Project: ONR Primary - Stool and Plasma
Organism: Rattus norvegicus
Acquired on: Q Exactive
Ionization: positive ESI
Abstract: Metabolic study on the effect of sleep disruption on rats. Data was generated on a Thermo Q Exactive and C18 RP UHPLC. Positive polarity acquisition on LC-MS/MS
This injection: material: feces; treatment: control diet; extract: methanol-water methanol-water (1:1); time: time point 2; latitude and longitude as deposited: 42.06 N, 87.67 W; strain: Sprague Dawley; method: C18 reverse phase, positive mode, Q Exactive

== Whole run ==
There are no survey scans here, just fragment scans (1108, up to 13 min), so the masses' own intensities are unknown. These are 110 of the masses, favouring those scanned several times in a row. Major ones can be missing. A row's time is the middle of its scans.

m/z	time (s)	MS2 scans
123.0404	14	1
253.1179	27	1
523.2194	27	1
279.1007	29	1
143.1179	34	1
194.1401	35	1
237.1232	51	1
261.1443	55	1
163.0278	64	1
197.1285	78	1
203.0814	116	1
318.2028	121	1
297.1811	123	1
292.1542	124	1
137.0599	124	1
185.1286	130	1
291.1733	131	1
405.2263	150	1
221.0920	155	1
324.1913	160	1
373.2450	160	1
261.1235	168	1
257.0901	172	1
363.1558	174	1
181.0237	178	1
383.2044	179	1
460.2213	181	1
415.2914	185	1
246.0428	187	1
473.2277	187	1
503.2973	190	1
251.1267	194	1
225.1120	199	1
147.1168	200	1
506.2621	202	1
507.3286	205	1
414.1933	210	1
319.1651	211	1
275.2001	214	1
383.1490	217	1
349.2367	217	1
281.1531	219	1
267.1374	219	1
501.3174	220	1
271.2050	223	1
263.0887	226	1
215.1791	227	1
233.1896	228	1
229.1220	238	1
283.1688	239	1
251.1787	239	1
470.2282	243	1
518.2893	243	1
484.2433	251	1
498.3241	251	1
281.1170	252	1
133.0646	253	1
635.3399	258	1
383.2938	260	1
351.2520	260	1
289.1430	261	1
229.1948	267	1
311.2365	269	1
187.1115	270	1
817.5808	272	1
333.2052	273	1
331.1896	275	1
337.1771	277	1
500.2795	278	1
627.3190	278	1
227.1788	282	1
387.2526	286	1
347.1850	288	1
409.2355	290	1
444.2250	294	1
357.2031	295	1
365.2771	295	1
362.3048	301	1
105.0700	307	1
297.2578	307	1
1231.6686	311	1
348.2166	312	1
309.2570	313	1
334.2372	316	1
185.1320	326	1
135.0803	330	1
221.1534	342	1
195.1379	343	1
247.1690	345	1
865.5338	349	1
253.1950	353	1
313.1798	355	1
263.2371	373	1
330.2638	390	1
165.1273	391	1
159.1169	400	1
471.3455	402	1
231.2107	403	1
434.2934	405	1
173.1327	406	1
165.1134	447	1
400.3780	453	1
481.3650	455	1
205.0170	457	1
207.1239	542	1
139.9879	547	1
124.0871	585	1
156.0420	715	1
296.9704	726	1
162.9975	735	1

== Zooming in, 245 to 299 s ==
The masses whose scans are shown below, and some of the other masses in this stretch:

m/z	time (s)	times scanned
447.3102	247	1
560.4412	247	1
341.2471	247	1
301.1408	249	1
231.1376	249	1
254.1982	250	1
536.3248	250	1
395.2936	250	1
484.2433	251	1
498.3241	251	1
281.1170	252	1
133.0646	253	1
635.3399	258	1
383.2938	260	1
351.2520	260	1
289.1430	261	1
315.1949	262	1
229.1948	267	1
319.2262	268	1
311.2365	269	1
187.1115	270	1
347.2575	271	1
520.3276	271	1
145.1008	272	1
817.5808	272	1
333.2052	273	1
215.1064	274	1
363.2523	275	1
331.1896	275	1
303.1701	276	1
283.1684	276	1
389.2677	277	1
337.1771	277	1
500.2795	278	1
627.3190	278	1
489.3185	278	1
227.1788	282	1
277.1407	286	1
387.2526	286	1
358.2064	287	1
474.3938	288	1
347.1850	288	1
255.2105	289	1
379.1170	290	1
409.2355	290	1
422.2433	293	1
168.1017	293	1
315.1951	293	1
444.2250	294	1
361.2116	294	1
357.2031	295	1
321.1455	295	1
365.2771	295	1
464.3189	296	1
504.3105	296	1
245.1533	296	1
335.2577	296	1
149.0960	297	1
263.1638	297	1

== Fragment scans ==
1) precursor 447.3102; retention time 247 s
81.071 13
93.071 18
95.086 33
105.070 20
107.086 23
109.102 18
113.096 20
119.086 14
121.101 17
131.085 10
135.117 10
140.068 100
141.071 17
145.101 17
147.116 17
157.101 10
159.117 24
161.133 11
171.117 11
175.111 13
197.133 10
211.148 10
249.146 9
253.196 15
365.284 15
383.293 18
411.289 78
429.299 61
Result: Ion formula C27H43O5+; adduct and structure open. (p = 0.98).
Peak assignments:
  81.071: C6H9+
  93.071: C7H9+
  95.086: C7H11+
  105.070: C8H9+
  107.086: C8H11+
  109.102: C8H13+
  113.096: C7H13O+
  119.086: C9H11+
  121.101: C9H13+
  131.085: C10H11+
  135.117: C10H15+
  145.101: C11H13+
  147.116: C11H15+
  157.101: C12H13+
  159.117: C12H15+
  161.133: C12H17+
  171.117: C13H15+
  175.111: C12H15O+
  197.133: C15H17+
  211.148: C16H19+
  253.196: C19H25+ (loss of C8H18O5)
  365.284: C26H37O+
  411.289: C27H39O3+ (loss of 2 H2O)
  429.299: C27H41O4+ (loss of H2O)

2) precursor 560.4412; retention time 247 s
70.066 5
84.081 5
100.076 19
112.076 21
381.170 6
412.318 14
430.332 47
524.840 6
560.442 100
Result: Ion C33H58N3O4+, likely [M+H]+ of C33H57N3O4; structure open. (p = 0.75).
Peak assignments:
  70.066: C4H8N+
  84.081: C5H10N+
  100.076: C5H10NO+
  112.076: C6H10NO+
  412.318: C22H42N3O4+ (loss of C11H16)
  430.332: C27H44NO3+ (loss of C6H14N2O)
  560.442: precursor
Candidates for C33H57N3O4 [M+H]+, with the chance of each:
  CC(=O)NCCCCNCCCNC(=O)CC=C(C)C1CCC2C3C(O)CC4CC(O)CCC4(C)C3CCC12C (in silico), p=0.17
  something else, p=0.83

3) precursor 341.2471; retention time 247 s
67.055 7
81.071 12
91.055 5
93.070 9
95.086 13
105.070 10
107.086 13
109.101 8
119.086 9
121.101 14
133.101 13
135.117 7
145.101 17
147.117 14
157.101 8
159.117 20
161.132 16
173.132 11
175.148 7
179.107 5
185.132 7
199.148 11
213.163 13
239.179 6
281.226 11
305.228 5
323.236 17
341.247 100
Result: Ion C23H33O2+, likely [M+H-2H2O]+ of C23H36O4; structure open. (p = 0.83). Likely class: Steroids and steroid derivatives.
Peak assignments:
  67.055: C5H7+
  81.071: C6H9+
  91.055: C7H7+
  93.070: C7H9+
  95.086: C7H11+
  105.070: C8H9+
  107.086: C8H11+
  109.101: C8H13+
  119.086: C9H11+
  121.101: C9H13+
  133.101: C10H13+
  135.117: C10H15+
  145.101: C11H13+ (loss of C12H20O2)
  147.117: C11H15+ (loss of C12H18O2)
  157.101: C12H13+ (loss of C11H20O2)
  159.117: C12H15+ (loss of C11H18O2)
  161.132: C12H17+ (loss of C11H16O2)
  173.132: C13H17+ (loss of C10H16O2)
  175.148: C13H19+ (loss of C10H14O2)
  179.107: C11H15O2+ (loss of C12H18)
  185.132: C14H17+ (loss of C9H16O2)
  199.148: C15H19+ (loss of C8H14O2)
  213.163: C16H21+ (loss of C7H12O2)
  281.226: C21H29+ (loss of C2H4O2)
  305.228: C23H29+ (loss of 2 H2O)
  341.247: precursor

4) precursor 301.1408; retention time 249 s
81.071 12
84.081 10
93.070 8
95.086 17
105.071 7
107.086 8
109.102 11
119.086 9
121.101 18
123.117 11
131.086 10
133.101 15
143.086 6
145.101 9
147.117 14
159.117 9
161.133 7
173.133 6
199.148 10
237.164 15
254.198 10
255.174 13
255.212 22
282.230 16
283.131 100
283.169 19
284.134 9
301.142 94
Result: Best ion formula, uncertain: C16H22NaO4+. (p = 0.90).
Peak assignments:
  81.071: C6H9+
  93.070: C7H9+
  95.086: C7H11+
  105.071: C8H9+ (loss of C8H13NaO4)
  107.086: C8H11+ (loss of C8H11NaO4)
  109.102: C8H13+ (loss of C8H9NaO4)
  119.086: C9H11+ (loss of C7H11NaO4)
  121.101: C9H13+ (loss of C7H9NaO4)
  123.117: C9H15+ (loss of C7H7NaO4)
  131.086: C10H11+ (loss of C6H11NaO4)
  133.101: C10H13+ (loss of C6H9NaO4)
  143.086: C11H11+ (loss of C5H11NaO4)
  145.101: C11H13+ (loss of C5H9NaO4)
  147.117: C11H15+ (loss of C5H7NaO4)
  159.117: C12H15+ (loss of C4H7NaO4)
  161.133: C12H17+ (loss of C4H5NaO4)
  173.133: C13H17+ (loss of C3H5NaO4)
  199.148: C15H19+ (loss of CH3NaO4)
  283.131: C16H20NaO3+ (loss of H2O)
  301.142: precursor

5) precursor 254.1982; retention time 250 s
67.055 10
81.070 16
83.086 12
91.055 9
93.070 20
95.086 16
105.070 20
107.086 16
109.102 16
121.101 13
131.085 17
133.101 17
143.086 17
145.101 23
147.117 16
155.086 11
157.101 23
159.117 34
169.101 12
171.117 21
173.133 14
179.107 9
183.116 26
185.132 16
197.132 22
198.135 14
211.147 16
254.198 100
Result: Best ion formula, uncertain: C19H25+. The selected precursor is its M+1 isotope peak. (p = 0.86)

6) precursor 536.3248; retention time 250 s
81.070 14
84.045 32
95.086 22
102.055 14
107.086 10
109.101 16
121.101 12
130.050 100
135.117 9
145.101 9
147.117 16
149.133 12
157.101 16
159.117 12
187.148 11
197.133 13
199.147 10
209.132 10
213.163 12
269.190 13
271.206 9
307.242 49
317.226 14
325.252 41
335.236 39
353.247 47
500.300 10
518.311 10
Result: Low-mass fragments fit 159.117 C12H15+, 157.101 C12H13+, 149.133 C11H17+, 147.117 C11H15+, 145.101 C11H13+, 135.117 C10H15+, 130.050 C5H8NO3+, 121.101 C9H13+, 109.101 C8H13+, 107.086 C8H11+, 102.055 C4H8NO2+, 95.086 C7H11+, 84.045 C4H6NO+, 81.070 C6H9+. Tentative formulas, best first: C33H43N3NaO2+ 0.11. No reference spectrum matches.

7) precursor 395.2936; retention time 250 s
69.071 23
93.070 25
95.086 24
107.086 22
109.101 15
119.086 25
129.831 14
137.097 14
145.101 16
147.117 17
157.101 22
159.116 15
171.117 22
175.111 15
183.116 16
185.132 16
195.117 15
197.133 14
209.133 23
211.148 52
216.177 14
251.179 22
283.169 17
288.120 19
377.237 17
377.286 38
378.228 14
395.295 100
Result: Ion formula C27H39O2+; adduct and structure open. A better scan would help confirm this. (p = 0.96).
Peak assignments:
  69.071: C5H9+
  93.070: C7H9+
  95.086: C7H11+
  107.086: C8H11+
  109.101: C8H13+
  119.086: C9H11+
  137.097: C9H13O+
  145.101: C11H13+
  147.117: C11H15+
  157.101: C12H13+
  159.116: C12H15+
  171.117: C13H15+
  175.111: C12H15O+
  183.116: C14H15+
  185.132: C14H17+
  195.117: C15H15+
  197.133: C15H17+ (loss of C12H22O2)
  209.133: C16H17+ (loss of C11H22O2)
  211.148: C16H19+ (loss of C11H20O2)
  251.179: C19H23+ (loss of C8H16O2)
  283.169: C19H23O2+ (loss of C8H16)
  395.295: precursor
Candidates, with the chance of each:
  Calcipotriol, C=C1C(=CC=C2CCCC3(C)C2CCC3C(C)C=CC(O)C2CC2)CC(O)CC1O as [M+H-H2O]+, p=0.23
  3beta-hydroxycholest-5-en-7-one-26-oate, CC(CCCC(C)C1CCC2C3C(=O)C=C4CC(O)CCC4(C)C3CCC12C)C(=O)O as [M+H-2H2O]+, p=0.07
  something else, p=0.70

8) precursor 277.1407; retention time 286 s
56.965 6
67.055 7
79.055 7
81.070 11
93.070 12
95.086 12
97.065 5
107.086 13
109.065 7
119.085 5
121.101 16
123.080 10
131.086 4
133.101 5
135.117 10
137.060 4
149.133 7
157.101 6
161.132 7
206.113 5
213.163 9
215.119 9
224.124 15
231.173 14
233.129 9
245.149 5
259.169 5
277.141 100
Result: Ion C14H22NaO4+, likely [M+Na]+ of C14H22O4; structure open. A better scan would help confirm this. (p = 0.84).
Peak assignments:
  67.055: C5H7+
  79.055: C6H7+ (loss of C8H15NaO4)
  81.070: C6H9+ (loss of C8H13NaO4)
  93.070: C7H9+ (loss of C7H13NaO4)
  95.086: C7H11+ (loss of C7H11NaO4)
  97.065: C6H9O+ (loss of C8H13NaO3)
  107.086: C8H11+ (loss of C6H11NaO4)
  109.065: C7H9O+ (loss of C7H13NaO3)
  119.085: C9H11+ (loss of C5H11NaO4)
  121.101: C9H13+ (loss of C5H9NaO4)
  123.080: C8H11O+ (loss of C6H11NaO3)
  131.086: C10H11+
  133.101: C10H13+ (loss of C4H9NaO4)
  135.117: C10H15+ (loss of C4H7NaO4)
  137.060: C8H9O2+ (loss of C6H13NaO2)
  149.133: C11H17+ (loss of C3H5NaO4)
  157.101: C12H13+
  161.132: C12H17+ (loss of C2H5NaO4)
  277.141: precursor

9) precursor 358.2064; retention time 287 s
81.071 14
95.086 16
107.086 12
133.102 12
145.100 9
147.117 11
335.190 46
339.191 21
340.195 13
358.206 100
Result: Best ion formula, uncertain: C20H30NaO4+. The selected precursor is its M+1 isotope peak.

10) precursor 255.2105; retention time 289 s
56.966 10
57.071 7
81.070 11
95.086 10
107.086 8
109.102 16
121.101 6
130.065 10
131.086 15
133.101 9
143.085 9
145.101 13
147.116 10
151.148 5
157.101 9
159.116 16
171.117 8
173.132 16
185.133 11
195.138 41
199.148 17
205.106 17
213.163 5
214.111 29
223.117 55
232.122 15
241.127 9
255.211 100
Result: Ion formula C19H27+; adduct and structure open. A better scan would help confirm this. (p = 0.96).
Peak assignments:
  57.071: C4H9+ (loss of C15H18)
  81.070: C6H9+ (loss of C13H18)
  95.086: C7H11+ (loss of C12H16)
  107.086: C8H11+ (loss of C11H16)
  109.102: C8H13+ (loss of C11H14)
  121.101: C9H13+ (loss of C10H14)
  131.086: C10H11+ (loss of C9H16)
  133.101: C10H13+ (loss of C9H14)
  143.085: C11H11+ (loss of C8H16)
  145.101: C11H13+ (loss of C8H14)
  147.116: C11H15+ (loss of C8H12)
  151.148: C11H19+ (loss of C8H8)
  157.101: C12H13+ (loss of C7H14)
  159.116: C12H15+ (loss of C7H12)
  171.117: C13H15+ (loss of C6H12)
  173.132: C13H17+ (loss of C6H10)
  185.133: C14H17+ (loss of C5H10)
  199.148: C15H19+ (loss of C4H8)
  255.211: precursor

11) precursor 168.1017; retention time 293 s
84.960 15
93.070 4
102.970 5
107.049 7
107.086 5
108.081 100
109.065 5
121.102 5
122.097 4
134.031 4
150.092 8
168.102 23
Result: Ion C9H14NO2+, likely [M+H]+ of C9H13NO2; structure open. (p = 0.95).
Peak assignments:
  93.070: C7H9+ (loss of C2H5NO2)
  107.049: C7H7O+ (loss of C2H7NO)
  107.086: C8H11+ (loss of CH3NO2)
  108.081: C7H10N+ (loss of C2H4O2)
  109.065: C7H9O+ (loss of C2H5NO)
  122.097: C8H12N+ (loss of CH2O2)
  150.092: C9H12NO+ (loss of H2O)
  168.102: precursor

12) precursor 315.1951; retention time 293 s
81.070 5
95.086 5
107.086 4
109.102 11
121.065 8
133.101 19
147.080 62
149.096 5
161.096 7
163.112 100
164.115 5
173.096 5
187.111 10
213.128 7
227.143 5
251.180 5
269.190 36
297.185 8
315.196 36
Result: Ion formula C20H27O3+; adduct and structure open. (p = 1.00).
Peak assignments:
  81.070: C6H9+
  95.086: C7H11+
  107.086: C8H11+
  109.102: C8H13+
  121.065: C8H9O+ (loss of C12H18O2)
  133.101: C10H13+ (loss of C10H14O3)
  147.080: C10H11O+ (loss of C10H16O2)
  149.096: C10H13O+ (loss of C10H14O2)
  161.096: C11H13O+ (loss of C9H14O2)
  163.112: C11H15O+ (loss of C9H12O2)
  173.096: C12H13O+ (loss of C8H14O2)
  187.111: C13H15O+ (loss of C7H12O2)
  213.128: C15H17O+ (loss of C5H10O2)
  227.143: C16H19O+ (loss of C4H8O2)
  251.180: C19H23+ (loss of CH2O2 + H2O)
  269.190: C19H25O+ (loss of CH2O2)
  297.185: C20H25O2+ (loss of H2O)
  315.196: precursor

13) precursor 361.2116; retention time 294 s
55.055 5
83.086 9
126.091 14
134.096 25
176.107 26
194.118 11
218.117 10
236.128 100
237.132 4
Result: Tentative formulas, best first: C20H29N2O4+ 0.57. The first would be C20H28N2O4 as [M+H]+. Assuming C20H29N2O4+: peaks explained: 236.128 C13H18NO3+, 218.117 C13H16NO2+, 194.118 C11H16NO2+, 176.107 C11H14NO+, 134.096 C9H12N+, 126.091 C7H12NO+, 83.086 C6H11+, 55.055 C4H7+. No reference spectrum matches.

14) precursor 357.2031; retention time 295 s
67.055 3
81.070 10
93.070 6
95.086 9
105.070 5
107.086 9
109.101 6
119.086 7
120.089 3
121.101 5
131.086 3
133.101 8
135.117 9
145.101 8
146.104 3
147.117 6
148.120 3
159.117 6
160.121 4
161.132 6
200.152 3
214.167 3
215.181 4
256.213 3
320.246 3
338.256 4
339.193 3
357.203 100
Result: Ion C20H30NaO4+, likely [M+Na]+ of C20H30O4; structure open. (p = 0.93).
Peak assignments:
  67.055: C5H7+
  81.070: C6H9+
  93.070: C7H9+
  95.086: C7H11+
  105.070: C8H9+
  107.086: C8H11+
  109.101: C8H13+
  119.086: C9H11+
  121.101: C9H13+
  131.086: C10H11+
  133.101: C10H13+
  135.117: C10H15+
  145.101: C11H13+
  147.117: C11H15+
  159.117: C12H15+ (loss of C8H15NaO4)
  161.132: C12H17+ (loss of C8H13NaO4)
  339.193: C20H28NaO3+ (loss of H2O)
  357.203: precursor

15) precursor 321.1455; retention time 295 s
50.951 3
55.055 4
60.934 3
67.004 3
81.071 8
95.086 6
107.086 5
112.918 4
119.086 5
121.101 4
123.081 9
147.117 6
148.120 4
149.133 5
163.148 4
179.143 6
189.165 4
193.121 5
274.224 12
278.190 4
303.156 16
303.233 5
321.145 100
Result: Ion formula C19H22NaO3+; adduct and structure open. This ion alone may not settle the call. (p = 0.93).
Peak assignments:
  55.055: C4H7+
  81.071: C6H9+
  95.086: C7H11+
  107.086: C8H11+
  119.086: C9H11+
  121.101: C9H13+
  123.081: C8H11O+ (loss of C11H11NaO2)
  147.117: C11H15+ (loss of C8H7NaO3)
  149.133: C11H17+ (loss of C8H5NaO3)
  163.148: C12H19+ (loss of C7H3NaO3)
  179.143: C12H19O+ (loss of C7H3NaO2)
  193.121: C12H17O2+ (loss of C7H5NaO)
  321.145: precursor

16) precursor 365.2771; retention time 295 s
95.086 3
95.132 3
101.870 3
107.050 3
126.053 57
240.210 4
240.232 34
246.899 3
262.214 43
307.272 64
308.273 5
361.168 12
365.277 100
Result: Lauramidopropyl betaine, CCCCCCCCCCCC(=O)NCCC[N+](C)(C)CC(=O)[O-] or a close isomer (C19H38N2O3, [M+Na]+). (p = 0.93). Likely class: Carboxylic acids and derivatives.
Peak assignments:
  95.086: C7H11+
  107.050: C7H7O+
  126.053: C4H9NNaO2+
  240.232: C15H30NO+ (loss of C4H8NNaO2)
  262.214: C15H29NNaO+ (loss of C4H9NO2)
  307.272: C17H36N2NaO+ (loss of C2H2O2)
  365.277: precursor

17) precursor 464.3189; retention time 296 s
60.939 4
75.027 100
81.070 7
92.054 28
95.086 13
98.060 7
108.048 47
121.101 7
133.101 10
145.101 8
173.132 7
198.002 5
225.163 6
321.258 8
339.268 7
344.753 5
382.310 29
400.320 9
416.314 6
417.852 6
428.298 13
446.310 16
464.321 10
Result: Best ion formula, uncertain: C27H46NO3S+. A better scan would help confirm this. (p = 0.80).
Peak assignments:
  75.027: C3H7S+
  81.070: C6H9+
  92.054: C3H10NS+
  95.086: C7H11+
  98.060: C5H8NO+
  108.048: C3H10NOS+
  121.101: C9H13+
  133.101: C10H13+
  145.101: C11H13+
  173.132: C13H17+
  225.163: C17H21+
  321.258: C24H33+
  339.268: C24H35O+
  382.310: C26H40NO+
  400.320: C26H42NO2+ (loss of CH4OS)
  428.298: C27H42NOS+ (loss of 2 H2O)
  446.310: C27H44NO2S+ (loss of H2O)
  464.321: precursor

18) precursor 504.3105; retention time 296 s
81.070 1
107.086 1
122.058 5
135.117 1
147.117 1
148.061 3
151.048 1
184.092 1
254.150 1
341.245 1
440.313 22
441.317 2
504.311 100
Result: Low-mass fragments fit 148.061 C5H10NO4+, 135.117 C10H15+. No confident formula. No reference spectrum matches.

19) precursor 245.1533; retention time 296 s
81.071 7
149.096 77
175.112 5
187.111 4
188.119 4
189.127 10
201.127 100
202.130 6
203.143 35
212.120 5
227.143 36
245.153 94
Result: Ion formula C16H21O2+; adduct and structure open. (p = 1.00). Likely class: Benzopyrans.
Peak assignments:
  81.071: C6H9+ (loss of C10H12O2)
  149.096: C10H13O+ (loss of C6H8O)
  175.112: C12H15O+ (loss of C4H6O)
  187.111: C13H15O+ (loss of C3H6O)
  189.127: C13H17O+ (loss of C3H4O)
  201.127: C14H17O+ (loss of C2H4O)
  203.143: C14H19O+ (loss of C2H2O)
  227.143: C16H19O+ (loss of H2O)
  245.153: precursor

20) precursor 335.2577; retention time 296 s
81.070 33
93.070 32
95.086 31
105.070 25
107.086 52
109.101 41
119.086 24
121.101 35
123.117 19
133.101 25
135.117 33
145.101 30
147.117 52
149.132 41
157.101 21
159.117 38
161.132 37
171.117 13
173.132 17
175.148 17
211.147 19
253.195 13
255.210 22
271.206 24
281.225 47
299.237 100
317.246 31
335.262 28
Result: [M+H]+ of C21H34O3. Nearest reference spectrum 11-Keto-pregnanediol, CC(O)C1CCC2C3CCC4CC(O)CCC4(C)C3C(=O)CC12C; the fit is partial, so an isomer is as likely. (Lipids and lipid-like molecules / Steroids and steroid derivatives).
Peak assignments:
  95.086: C7H11+
  105.070: C8H9+
  107.086: C8H11+
  109.101: C8H13+
  119.086: C9H11+
  121.101: C9H13+
  123.117: C9H15+
  133.101: C10H13+
  135.117: C10H15+
  145.101: C11H13+ (loss of C10H22O3)
  147.117: C11H15+ (loss of C10H20O3)
  149.132: C11H17+ (loss of C10H18O3)
  157.101: C12H13+
  159.117: C12H15+ (loss of C9H20O3)
  161.132: C12H17+ (loss of C9H18O3)
  171.117: C13H15+
  173.132: C13H17+ (loss of C8H18O3)
  175.148: C13H19+ (loss of C8H16O3)
  255.210: C19H27+
  299.237: C21H31O+ (loss of 2 H2O)
  335.262: precursor

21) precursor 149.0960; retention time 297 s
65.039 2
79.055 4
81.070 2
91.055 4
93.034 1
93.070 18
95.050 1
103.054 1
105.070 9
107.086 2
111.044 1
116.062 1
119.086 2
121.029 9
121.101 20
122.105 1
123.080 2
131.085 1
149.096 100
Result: Ion C10H13O+, likely [M+H]+ of C10H12O; structure open. (p = 0.70).
Peak assignments:
  65.039: C5H5+ (loss of C5H8O)
  79.055: C6H7+ (loss of C4H6O)
  81.070: C6H9+ (loss of C4H4O)
  91.055: C7H7+ (loss of C3H6O)
  93.034: C6H5O+ (loss of C4H8)
  93.070: C7H9+ (loss of C3H4O)
  95.050: C6H7O+ (loss of C4H6)
  103.054: C8H7+ (loss of C2H6O)
  105.070: C8H9+ (loss of C2H4O)
  107.086: C8H11+ (loss of C2H2O)
  119.086: C9H11+ (loss of CH2O)
  121.101: C9H13+ (loss of CO)
  123.080: C8H11O+ (loss of C2H2)
  131.085: C10H11+ (loss of H2O)
  149.096: precursor
Candidates for C10H12O [M+H]+, with the chance of each:
  Mesitaldehyde, Cc1cc(C)c(C=O)c(C)c1, p=0.04
  Cuminaldehyde, CC(C)c1ccc(C=O)cc1, p=0.03
  2,4,5-trimethylbenzaldehyde, Cc1cc(C)c(C=O)cc1C, p=0.03
  something else, p=0.90

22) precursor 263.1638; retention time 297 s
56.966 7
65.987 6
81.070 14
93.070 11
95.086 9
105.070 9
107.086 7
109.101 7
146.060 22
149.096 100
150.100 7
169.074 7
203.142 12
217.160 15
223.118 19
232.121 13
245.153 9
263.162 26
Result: Ion C16H23O3+, likely [M+H]+ of C16H22O3; structure open. (p = 0.75).
Peak assignments:
  81.070: C6H9+ (loss of C10H14O3)
  93.070: C7H9+ (loss of C9H14O3)
  95.086: C7H11+ (loss of C9H12O3)
  105.070: C8H9+ (loss of C8H14O3)
  107.086: C8H11+ (loss of C8H12O3)
  109.101: C8H13+ (loss of C8H10O3)
  149.096: C10H13O+ (loss of C6H10O2)
  203.142: C14H19O+ (loss of C2H4O2)
  217.160: C15H21O+ (loss of CH2O2)
  245.153: C16H21O2+ (loss of H2O)
  263.162: precursor
Candidates for C16H22O3 [M+H]+, with the chance of each:
  Cc1cc(C)c2c(c1C)OC(C)(CCC(=O)O)CC2 (in silico), p=0.06
  CC(=CCc1c(O)cc(C)c(C)c1C)CCC(=O)O, p=0.05
  something else, p=0.89

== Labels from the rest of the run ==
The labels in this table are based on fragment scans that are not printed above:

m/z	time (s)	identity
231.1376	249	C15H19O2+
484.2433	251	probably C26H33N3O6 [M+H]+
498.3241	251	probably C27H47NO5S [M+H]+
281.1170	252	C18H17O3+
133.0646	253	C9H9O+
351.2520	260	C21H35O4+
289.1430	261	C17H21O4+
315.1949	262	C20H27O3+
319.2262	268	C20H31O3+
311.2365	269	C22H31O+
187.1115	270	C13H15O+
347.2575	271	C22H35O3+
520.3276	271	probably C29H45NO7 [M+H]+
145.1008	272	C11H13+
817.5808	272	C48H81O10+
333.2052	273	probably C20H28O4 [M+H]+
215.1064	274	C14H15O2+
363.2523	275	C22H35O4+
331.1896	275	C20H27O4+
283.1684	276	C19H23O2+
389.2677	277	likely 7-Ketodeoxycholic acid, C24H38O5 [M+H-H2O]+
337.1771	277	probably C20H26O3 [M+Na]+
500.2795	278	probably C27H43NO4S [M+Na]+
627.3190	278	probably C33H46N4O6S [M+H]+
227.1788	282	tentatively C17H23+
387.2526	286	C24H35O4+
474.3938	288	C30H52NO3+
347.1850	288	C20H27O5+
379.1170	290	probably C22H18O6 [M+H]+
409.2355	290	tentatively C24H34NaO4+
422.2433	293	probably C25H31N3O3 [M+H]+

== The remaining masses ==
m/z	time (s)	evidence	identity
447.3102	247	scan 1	C27H43O5+
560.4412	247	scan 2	probably C33H57N3O4 [M+H]+
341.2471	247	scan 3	probably C23H36O4 [M+H-2H2O]+
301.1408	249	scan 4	tentatively C16H22NaO4+
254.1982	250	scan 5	perhaps an isotope peak of C19H25+
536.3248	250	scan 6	unassigned
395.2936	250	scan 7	probably C27H39O2+
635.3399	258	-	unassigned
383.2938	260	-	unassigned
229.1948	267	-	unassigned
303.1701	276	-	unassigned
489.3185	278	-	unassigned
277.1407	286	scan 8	probably C14H22O4 [M+Na]+
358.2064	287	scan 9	perhaps an isotope peak of C20H30NaO4+
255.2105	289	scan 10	probably C19H27+
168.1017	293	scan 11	probably C9H13NO2 [M+H]+
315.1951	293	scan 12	C20H27O3+
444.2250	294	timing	probably [M+Na]+ of the molecule that gives 422.2433 (C25H31N3O3)
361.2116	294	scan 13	unassigned
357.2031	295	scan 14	probably C20H30O4 [M+Na]+
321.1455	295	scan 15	probably C19H22NaO3+
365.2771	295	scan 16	Lauramidopropyl betaine or an isomer, C19H38N2O3 [M+Na]+, usually a lab contaminant
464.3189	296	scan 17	tentatively C27H46NO3S+
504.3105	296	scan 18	unassigned
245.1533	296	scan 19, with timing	probably [M+H-H2O]+ of the molecule that gives 263.1638 (C16H22O3)
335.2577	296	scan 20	tentatively 11-Keto-pregnanediol or an isomer, C21H34O3 [M+H]+
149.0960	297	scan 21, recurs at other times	probably C10H12O [M+H]+ (perhaps background, or a peak's tail)
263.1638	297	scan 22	probably C16H22O3 [M+H]+

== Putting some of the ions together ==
- At 293 s, 2 masses probably come from one molecule, C25H31N3O3: 422.2433 [M+H]+ and 444.2250 [M+Na]+.
- At 297 s, 2 masses probably come from one molecule, C16H22O3: 263.1638 [M+H]+ and 245.1533 [M+H-H2O]+.